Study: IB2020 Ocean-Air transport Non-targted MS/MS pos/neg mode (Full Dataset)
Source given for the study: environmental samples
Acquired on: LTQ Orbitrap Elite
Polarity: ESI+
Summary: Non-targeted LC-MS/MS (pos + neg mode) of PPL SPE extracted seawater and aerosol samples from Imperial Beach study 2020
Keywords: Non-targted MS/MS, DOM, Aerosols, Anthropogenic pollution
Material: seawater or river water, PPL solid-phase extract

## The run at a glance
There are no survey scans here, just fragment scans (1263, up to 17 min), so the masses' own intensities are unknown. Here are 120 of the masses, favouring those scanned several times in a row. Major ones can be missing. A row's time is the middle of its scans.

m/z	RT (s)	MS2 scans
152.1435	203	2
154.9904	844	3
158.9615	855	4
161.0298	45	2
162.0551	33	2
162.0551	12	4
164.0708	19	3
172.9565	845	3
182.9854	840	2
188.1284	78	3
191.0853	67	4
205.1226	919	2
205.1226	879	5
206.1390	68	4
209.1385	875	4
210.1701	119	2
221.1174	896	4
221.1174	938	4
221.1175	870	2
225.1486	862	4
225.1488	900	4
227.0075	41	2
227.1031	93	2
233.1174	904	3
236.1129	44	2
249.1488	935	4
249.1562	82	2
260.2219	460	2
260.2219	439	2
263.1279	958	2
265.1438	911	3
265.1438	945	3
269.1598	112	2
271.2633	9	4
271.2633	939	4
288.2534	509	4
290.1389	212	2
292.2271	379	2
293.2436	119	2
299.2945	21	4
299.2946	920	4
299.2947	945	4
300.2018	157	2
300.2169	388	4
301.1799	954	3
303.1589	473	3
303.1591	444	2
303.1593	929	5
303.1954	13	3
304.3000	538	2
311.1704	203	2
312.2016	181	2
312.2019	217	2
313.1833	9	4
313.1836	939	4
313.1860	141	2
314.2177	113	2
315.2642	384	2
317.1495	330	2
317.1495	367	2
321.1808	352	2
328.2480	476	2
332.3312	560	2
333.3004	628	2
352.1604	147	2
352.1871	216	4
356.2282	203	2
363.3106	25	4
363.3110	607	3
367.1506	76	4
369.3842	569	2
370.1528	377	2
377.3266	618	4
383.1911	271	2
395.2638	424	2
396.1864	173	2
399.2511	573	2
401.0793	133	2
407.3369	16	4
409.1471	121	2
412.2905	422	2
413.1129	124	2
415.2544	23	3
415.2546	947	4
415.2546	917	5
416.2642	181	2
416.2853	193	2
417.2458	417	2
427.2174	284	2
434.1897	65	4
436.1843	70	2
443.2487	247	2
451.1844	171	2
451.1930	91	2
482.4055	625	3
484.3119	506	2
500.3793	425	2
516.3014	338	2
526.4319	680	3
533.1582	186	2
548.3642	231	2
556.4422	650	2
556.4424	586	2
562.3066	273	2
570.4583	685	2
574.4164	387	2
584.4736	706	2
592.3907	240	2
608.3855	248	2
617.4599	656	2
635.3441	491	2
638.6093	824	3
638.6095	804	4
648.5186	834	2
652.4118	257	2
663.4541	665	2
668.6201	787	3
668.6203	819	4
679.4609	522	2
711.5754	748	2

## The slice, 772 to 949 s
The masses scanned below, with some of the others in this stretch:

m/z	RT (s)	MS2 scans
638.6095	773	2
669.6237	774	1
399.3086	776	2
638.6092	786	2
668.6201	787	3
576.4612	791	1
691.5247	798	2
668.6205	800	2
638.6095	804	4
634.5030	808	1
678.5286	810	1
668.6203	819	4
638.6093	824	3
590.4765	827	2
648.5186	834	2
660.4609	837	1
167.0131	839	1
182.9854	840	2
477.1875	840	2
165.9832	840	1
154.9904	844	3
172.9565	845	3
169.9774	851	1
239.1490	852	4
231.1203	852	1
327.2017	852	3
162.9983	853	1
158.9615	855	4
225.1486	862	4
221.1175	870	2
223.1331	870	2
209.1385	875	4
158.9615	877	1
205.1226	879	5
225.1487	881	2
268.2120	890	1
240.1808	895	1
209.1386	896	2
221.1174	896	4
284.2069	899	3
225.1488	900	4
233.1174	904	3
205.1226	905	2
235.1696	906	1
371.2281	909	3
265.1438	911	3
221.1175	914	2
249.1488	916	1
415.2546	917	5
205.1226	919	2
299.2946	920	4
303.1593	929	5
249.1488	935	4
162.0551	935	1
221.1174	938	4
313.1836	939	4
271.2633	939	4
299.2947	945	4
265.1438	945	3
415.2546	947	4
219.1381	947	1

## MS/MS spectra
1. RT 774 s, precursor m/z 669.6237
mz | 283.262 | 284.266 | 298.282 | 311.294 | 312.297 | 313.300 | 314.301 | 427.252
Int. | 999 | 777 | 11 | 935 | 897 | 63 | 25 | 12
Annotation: Composition C41H82NO5+; not identified further. The selected precursor is its M+1 isotope peak.

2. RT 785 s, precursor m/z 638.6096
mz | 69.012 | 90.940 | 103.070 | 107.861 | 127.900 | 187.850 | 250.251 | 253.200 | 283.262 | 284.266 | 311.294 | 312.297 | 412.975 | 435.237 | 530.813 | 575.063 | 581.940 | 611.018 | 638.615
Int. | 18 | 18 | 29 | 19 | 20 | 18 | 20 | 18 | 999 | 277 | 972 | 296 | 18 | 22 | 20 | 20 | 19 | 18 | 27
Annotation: Tentative composition C40H80NO4+. This scan alone may not settle the call.
Annotated peaks:
m/z 311.294 C20H39O2+
m/z 283.262 C18H35O2+

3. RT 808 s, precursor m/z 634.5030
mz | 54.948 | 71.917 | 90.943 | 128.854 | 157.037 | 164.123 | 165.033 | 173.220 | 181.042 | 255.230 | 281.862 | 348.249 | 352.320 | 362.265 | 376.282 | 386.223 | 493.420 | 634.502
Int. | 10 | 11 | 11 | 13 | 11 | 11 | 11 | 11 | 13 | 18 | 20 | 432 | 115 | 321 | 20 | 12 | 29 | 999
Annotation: Tentative formulas, best first: C38H68NO6+ 0.28. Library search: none.

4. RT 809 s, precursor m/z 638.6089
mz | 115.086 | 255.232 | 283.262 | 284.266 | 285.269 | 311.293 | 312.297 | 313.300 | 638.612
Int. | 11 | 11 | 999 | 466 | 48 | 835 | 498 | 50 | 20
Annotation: Tentative composition C40H80NO4+.
Annotated peaks:
m/z 638.612 precursor
m/z 311.293 C20H39O2+
m/z 283.262 C18H35O2+

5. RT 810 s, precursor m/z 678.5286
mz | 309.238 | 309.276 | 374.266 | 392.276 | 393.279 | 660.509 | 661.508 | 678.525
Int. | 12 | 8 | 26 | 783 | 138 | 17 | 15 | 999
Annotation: Ion C38H73NNaO7+, likely [M+Na]+ of C38H73NO7; structure open.
Annotated peaks:
m/z 678.525 precursor
m/z 392.276 C21H39NNaO4+

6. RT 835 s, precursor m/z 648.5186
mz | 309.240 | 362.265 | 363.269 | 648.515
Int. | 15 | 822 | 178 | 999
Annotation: Tentative composition C37H71NNaO6+.
Annotated peaks:
m/z 648.515 precursor
m/z 362.265 C20H37NNaO3+

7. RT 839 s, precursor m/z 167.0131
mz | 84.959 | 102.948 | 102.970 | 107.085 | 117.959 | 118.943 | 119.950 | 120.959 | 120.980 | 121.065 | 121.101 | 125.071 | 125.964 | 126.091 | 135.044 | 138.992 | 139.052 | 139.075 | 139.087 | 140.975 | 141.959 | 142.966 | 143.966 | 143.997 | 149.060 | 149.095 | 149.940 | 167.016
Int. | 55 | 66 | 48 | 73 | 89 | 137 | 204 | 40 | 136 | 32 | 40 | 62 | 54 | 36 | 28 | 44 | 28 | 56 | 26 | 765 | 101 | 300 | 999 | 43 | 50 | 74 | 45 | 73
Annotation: Reads as inorganic or metal-containing ion.

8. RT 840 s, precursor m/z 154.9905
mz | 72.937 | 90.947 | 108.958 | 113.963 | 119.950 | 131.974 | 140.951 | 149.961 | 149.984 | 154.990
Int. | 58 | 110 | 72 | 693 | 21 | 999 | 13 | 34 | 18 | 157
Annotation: Reads as inorganic or metal-containing ion.

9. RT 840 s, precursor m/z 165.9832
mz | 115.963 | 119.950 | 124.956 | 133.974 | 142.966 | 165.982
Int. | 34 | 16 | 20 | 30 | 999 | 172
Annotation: Reads as inorganic or metal-containing ion.

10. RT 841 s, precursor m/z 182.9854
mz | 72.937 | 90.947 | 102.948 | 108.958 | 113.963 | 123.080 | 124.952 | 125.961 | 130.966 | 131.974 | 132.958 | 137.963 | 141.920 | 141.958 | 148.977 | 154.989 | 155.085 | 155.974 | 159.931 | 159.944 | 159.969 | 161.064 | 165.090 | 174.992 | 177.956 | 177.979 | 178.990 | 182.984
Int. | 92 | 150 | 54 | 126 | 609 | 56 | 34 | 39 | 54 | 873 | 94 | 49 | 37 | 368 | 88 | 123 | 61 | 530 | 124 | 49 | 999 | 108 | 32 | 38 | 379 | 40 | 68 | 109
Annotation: Reads as inorganic or metal-containing ion.

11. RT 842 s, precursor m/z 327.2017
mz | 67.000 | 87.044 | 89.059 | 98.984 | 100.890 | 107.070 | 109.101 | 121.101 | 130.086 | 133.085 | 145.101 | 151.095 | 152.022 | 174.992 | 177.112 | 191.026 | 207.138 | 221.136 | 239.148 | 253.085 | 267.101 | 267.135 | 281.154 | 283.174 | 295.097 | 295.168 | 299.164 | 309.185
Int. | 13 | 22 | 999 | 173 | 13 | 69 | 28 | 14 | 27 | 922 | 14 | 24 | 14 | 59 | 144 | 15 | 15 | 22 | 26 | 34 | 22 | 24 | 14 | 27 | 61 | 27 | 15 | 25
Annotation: [M+H]+ of C14H30O8; probably heptaethylene glycol, OCCOCCOCCOCCOCCOCCOCCO or a near isomer.
Annotated peaks:
m/z 177.112 C8H17O4+
m/z 133.085 C6H13O3+
m/z 107.070 C4H11O3+
m/z 89.059 C4H9O2+
Possible structures for C14H30O8 [M+H]+ (probability):
heptaethylene glycol, OCCOCCOCCOCCOCCOCCOCCO: 0.44
other: 0.56

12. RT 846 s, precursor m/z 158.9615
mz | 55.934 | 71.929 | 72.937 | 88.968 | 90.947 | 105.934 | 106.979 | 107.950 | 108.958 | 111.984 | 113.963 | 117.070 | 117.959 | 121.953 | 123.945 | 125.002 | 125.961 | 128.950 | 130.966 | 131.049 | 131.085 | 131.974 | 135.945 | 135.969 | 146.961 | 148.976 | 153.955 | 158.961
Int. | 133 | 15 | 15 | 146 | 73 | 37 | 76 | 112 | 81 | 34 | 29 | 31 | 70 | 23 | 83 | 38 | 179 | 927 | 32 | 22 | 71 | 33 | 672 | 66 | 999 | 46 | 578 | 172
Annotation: Reads as salt cluster ion.

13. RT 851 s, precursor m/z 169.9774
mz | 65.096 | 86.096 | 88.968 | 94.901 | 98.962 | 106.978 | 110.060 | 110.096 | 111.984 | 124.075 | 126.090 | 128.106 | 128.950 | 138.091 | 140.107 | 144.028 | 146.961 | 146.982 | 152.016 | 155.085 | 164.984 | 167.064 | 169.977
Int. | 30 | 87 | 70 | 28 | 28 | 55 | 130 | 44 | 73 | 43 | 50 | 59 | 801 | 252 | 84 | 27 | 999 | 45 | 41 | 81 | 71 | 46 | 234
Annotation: Reads as inorganic or metal-containing ion. This scan alone may not settle the call.

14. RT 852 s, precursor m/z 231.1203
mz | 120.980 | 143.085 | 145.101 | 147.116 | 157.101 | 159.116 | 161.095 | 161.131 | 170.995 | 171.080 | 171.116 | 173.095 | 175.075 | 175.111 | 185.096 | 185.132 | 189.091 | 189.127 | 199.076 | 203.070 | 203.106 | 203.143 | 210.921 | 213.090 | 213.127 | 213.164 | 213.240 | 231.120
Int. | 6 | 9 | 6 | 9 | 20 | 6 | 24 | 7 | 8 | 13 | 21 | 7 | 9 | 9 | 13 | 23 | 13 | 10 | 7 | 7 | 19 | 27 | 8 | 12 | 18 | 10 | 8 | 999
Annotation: Composition C9H20NaO5+; not identified further. Another ion of the same compound would help confirm this.

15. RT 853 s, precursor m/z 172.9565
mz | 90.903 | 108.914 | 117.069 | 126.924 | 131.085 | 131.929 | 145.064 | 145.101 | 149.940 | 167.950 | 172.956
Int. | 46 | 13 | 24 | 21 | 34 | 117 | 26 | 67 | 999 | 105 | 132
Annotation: Reads as inorganic or metal-containing ion.

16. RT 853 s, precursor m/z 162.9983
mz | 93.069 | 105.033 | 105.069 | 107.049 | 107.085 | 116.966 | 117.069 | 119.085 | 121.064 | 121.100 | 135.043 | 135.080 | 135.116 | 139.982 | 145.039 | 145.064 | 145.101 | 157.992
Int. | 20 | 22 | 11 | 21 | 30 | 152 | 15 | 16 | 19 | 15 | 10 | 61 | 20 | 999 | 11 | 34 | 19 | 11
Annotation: Reads as inorganic or metal-containing ion.

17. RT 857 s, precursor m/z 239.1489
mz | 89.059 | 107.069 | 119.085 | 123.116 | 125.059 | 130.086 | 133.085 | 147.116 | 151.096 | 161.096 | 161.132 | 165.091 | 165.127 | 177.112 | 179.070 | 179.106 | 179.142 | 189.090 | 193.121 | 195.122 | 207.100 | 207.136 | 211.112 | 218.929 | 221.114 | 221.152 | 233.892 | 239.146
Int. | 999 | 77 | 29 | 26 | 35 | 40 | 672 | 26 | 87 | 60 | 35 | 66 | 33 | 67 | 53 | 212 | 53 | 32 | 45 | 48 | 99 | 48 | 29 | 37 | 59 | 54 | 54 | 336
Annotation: Tentatively pentaethylene glycol, OCCOCCOCCOCCOCCO or a related isomer (C10H22O6, [M+H]+). This scan alone may not settle the call.
Annotated peaks:
m/z 239.146 precursor
m/z 195.122 C8H19O5+
m/z 177.112 C8H17O4+
m/z 151.096 C6H15O4+
m/z 133.085 C6H13O3+
m/z 107.069 C4H11O3+
m/z 89.059 C4H9O2+
Possible structures for C10H22O6 [M+H]+ (probability):
pentaethylene glycol, OCCOCCOCCOCCOCCO: 0.46
other: 0.54

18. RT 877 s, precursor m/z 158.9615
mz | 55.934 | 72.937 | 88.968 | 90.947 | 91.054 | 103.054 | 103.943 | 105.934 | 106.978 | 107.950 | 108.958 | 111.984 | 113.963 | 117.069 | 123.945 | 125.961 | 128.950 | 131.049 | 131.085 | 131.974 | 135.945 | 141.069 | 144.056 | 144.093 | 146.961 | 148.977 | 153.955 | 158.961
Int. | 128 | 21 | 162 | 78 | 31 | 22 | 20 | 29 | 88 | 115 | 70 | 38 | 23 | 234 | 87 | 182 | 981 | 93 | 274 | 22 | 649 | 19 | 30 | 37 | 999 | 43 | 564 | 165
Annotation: Reads as salt cluster ion.

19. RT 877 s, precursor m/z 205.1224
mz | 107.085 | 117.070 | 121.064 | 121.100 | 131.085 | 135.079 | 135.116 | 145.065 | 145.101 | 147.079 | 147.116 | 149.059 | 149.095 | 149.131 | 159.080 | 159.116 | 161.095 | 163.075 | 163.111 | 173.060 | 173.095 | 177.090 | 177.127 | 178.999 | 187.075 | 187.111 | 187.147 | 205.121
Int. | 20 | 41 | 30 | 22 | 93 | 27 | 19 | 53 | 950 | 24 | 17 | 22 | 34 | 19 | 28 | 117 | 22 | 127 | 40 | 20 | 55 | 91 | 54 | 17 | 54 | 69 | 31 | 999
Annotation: Composition C13H17O2+; not identified further.
Annotated peaks:
m/z 205.121 precursor
m/z 187.111 C13H15O+
m/z 177.127 C12H17O+
m/z 177.090 C11H13O2+
m/z 173.095 C12H13O+
m/z 163.111 C11H15O+
m/z 163.075 C10H11O2+
m/z 159.116 C12H15+
m/z 145.101 C11H13+
m/z 145.065 C10H9O+
m/z 131.085 C10H11+
m/z 117.070 C9H9+

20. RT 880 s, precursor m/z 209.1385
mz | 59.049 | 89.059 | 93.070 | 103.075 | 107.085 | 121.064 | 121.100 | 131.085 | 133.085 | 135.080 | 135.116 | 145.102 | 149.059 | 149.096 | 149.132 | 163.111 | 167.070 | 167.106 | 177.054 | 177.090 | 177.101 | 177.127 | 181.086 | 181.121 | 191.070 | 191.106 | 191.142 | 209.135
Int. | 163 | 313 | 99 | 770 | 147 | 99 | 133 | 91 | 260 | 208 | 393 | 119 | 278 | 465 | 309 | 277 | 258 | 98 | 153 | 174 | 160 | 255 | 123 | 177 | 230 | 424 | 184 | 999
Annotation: Tentatively COCCOCCOCCOCCO or a related isomer (C9H20O5, [M+H]+).

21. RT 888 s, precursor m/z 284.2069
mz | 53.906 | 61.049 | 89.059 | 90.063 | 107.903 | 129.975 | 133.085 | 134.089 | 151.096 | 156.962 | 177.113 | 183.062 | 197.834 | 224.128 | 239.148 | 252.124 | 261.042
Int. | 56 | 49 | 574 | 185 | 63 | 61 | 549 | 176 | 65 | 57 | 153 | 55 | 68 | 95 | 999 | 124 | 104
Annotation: Tentatively 3,6,9,12,15-Pentaoxaheptadecan-1-ol, CCOCCOCCOCCOCCOCCO (C12H26O6, [M+NH4]+). This scan alone may not settle the call.
Annotated peaks:
m/z 239.148 C10H23O6+
m/z 151.096 C6H15O4+
m/z 133.085 C6H13O3+
m/z 89.059 C4H9O2+
Possible structures for C12H26O6 [M+NH4]+ (probability):
3,6,9,12,15-Pentaoxaheptadecan-1-ol, CCOCCOCCOCCOCCOCCO: 0.50
other: 0.50

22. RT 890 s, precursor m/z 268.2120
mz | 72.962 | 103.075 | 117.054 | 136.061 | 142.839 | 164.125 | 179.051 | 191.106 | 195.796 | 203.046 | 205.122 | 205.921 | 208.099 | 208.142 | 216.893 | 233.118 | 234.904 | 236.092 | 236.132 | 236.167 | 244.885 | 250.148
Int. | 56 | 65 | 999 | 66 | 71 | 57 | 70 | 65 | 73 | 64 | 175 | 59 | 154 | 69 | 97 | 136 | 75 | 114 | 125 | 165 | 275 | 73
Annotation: Tentative composition C12H30NO5+. Another ion of the same compound would help confirm this.

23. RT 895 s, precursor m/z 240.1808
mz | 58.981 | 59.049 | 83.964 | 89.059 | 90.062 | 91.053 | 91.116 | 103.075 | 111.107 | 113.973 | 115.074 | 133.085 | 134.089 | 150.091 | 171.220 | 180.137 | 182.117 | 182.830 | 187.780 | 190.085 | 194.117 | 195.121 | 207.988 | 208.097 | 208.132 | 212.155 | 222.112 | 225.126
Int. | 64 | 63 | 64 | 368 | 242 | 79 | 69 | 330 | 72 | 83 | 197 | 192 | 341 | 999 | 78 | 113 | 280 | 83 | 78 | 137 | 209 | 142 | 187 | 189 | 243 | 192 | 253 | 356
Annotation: Tentative composition C10H26NO5+. The call may need more than this one scan. Much of the strong signal is not assigned to this ion.

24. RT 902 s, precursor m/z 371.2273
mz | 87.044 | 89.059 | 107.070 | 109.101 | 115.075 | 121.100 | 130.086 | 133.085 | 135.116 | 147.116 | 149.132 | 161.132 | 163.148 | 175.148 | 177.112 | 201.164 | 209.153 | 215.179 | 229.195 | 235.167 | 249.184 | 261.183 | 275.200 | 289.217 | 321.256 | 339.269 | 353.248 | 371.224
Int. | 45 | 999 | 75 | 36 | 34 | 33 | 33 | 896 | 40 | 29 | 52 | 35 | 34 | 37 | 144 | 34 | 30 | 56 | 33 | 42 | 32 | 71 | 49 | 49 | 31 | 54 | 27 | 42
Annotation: [M+H]+ of C16H34O9; probably Octaethylene glycol, OCCOCCOCCOCCOCCOCCOCCOCCO or a near isomer. Likely class: Organooxygen compounds.
Annotated peaks:
m/z 371.224 precursor
m/z 235.167 C15H23O2+
m/z 177.112 C8H17O4+
m/z 149.132 C11H17+
m/z 135.116 C10H15+
m/z 133.085 C6H13O3+
m/z 107.070 C4H11O3+
m/z 89.059 C4H9O2+
m/z 87.044 C4H7O2+
Possible structures for C16H34O9 [M+H]+ (probability):
Octaethylene glycol, OCCOCCOCCOCCOCCOCCOCCOCCO: 0.44
other: 0.56

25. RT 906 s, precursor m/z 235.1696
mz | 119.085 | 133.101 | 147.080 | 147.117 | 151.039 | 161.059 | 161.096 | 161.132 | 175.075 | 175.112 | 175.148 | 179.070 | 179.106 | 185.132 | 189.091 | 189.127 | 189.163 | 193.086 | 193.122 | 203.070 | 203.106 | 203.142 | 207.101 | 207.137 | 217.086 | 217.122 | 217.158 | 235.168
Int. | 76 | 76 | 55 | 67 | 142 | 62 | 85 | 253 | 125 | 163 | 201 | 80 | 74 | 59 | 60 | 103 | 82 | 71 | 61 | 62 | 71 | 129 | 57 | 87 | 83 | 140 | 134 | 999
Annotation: Mass differences fit H2O to 217.158, CH4O to 203.142, C2H6O to 189.127, C2H4O2 to 175.148. Fragments with one fitting formula: 161.132 C12H17+, 147.117 C11H15+, 133.101 C10H13+, 119.085 C9H11+. No confident formula. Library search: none.

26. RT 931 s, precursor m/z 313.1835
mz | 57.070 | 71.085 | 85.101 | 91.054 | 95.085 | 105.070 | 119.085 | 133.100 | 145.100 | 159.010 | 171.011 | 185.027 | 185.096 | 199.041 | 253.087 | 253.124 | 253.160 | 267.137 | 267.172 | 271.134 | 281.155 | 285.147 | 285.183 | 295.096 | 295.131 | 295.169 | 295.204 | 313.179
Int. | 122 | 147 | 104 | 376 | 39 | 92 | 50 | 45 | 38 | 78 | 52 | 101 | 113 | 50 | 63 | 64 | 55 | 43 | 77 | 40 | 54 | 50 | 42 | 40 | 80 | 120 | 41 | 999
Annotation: Mass differences fit CH4O to 281.155, C2H4O2 to 253.160. Tentative formulas, best first: C17H29O3S+ 0.62. Under C17H29O3S+: assigned product ions: 281.155 C16H25O2S+, 271.134 C14H23O3S+, 253.160 C15H25OS+, 253.124 C14H21O2S+, 199.041 C9H11O3S+, 185.027 C8H9O3S+, 171.011 C7H7O3S+, 159.010 C6H7O3S+, 145.100 C11H13+, 133.100 C10H13+, 119.085 C9H11+, 105.070 C8H9+, 95.085 C7H11+, 91.054 C7H7+, 85.101 C6H13+, 71.085 C5H11+, 57.070 C4H9+. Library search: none.

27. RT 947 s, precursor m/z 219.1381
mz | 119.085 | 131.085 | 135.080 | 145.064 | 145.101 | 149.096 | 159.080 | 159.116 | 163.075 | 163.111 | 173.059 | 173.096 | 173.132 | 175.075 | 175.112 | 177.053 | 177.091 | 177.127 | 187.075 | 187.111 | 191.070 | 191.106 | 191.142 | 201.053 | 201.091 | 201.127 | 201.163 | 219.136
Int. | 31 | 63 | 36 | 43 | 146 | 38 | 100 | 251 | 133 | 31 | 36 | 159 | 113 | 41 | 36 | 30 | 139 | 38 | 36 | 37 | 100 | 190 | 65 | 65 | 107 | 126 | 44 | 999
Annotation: Composition C14H19O2+; not identified further.
Annotated peaks:
m/z 219.136 precursor
m/z 201.127 C14H17O+
m/z 191.142 C13H19O+
m/z 191.106 C12H15O2+
m/z 187.111 C13H15O+
m/z 177.127 C12H17O+
m/z 177.091 C11H13O2+
m/z 175.112 C12H15O+
m/z 175.075 C11H11O2+
m/z 173.132 C13H17+
m/z 173.096 C12H13O+
m/z 163.111 C11H15O+
m/z 163.075 C10H11O2+
m/z 159.116 C12H15+
m/z 159.080 C11H11O+
m/z 149.096 C10H13O+
m/z 145.101 C11H13+
m/z 145.064 C10H9O+
m/z 135.080 C9H11O+
m/z 131.085 C10H11+
m/z 119.085 C9H11+

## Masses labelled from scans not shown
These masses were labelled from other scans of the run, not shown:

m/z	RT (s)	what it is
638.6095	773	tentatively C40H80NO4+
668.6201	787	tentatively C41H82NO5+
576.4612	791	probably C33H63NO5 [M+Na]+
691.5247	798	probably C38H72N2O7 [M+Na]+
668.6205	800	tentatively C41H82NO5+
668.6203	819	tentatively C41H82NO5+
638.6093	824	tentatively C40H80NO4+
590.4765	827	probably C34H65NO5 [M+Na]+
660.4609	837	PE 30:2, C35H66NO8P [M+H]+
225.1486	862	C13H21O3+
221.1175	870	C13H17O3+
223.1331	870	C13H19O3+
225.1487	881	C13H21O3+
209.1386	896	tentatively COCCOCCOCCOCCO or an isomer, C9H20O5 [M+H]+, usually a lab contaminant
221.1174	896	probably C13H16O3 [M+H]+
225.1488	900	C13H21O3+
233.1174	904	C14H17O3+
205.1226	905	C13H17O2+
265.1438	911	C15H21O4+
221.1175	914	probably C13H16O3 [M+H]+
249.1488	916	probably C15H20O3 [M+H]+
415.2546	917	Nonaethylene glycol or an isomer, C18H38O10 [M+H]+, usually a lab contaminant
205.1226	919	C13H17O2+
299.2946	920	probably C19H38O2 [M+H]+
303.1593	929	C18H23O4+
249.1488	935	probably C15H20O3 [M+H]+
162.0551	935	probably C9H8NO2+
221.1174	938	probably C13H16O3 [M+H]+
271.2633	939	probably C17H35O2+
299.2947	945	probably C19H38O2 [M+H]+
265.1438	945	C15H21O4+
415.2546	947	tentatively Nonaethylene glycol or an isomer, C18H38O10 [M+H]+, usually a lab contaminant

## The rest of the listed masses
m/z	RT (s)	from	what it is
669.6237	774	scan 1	perhaps an isotope peak of C41H82NO5+
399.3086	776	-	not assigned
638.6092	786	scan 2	tentatively C40H80NO4+
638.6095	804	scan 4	tentatively C40H80NO4+
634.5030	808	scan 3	not assigned
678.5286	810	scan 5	probably C38H73NO7 [M+Na]+
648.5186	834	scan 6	tentatively C37H71NNaO6+
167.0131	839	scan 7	probably an inorganic or metal-containing ion
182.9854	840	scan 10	probably an inorganic or metal-containing ion
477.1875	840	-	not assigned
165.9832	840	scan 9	probably an inorganic or metal-containing ion
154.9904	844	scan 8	probably an inorganic or metal-containing ion
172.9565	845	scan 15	probably an inorganic or metal-containing ion
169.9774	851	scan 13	probably an inorganic or metal-containing ion
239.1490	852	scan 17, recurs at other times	tentatively pentaethylene glycol or an isomer, C10H22O6 [M+H]+, usually a lab contaminant (perhaps background, or a peak's tail)
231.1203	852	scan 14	probably C9H20NaO5+
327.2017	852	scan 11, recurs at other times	likely heptaethylene glycol or an isomer, C14H30O8 [M+H]+, usually a lab contaminant (perhaps background, or a peak's tail)
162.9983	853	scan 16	probably an inorganic or metal-containing ion
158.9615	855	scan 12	probably a salt cluster ion
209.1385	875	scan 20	tentatively COCCOCCOCCOCCO or an isomer, C9H20O5 [M+H]+, usually a lab contaminant
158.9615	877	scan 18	probably a salt cluster ion
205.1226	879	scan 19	C13H17O2+
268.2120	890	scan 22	tentatively C12H30NO5+
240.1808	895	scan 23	tentatively C10H26NO5+ (the spectrum may be mixed)
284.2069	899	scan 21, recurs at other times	tentatively 3,6,9,12,15-Pentaoxaheptadecan-1-ol, C12H26O6 [M+NH4]+, usually a lab contaminant (perhaps background, or a peak's tail)
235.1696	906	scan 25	not assigned
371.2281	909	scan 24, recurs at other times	likely Octaethylene glycol or an isomer, C16H34O9 [M+H]+, usually a lab contaminant (perhaps background, or a peak's tail)
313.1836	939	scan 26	not assigned
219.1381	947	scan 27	C14H19O2+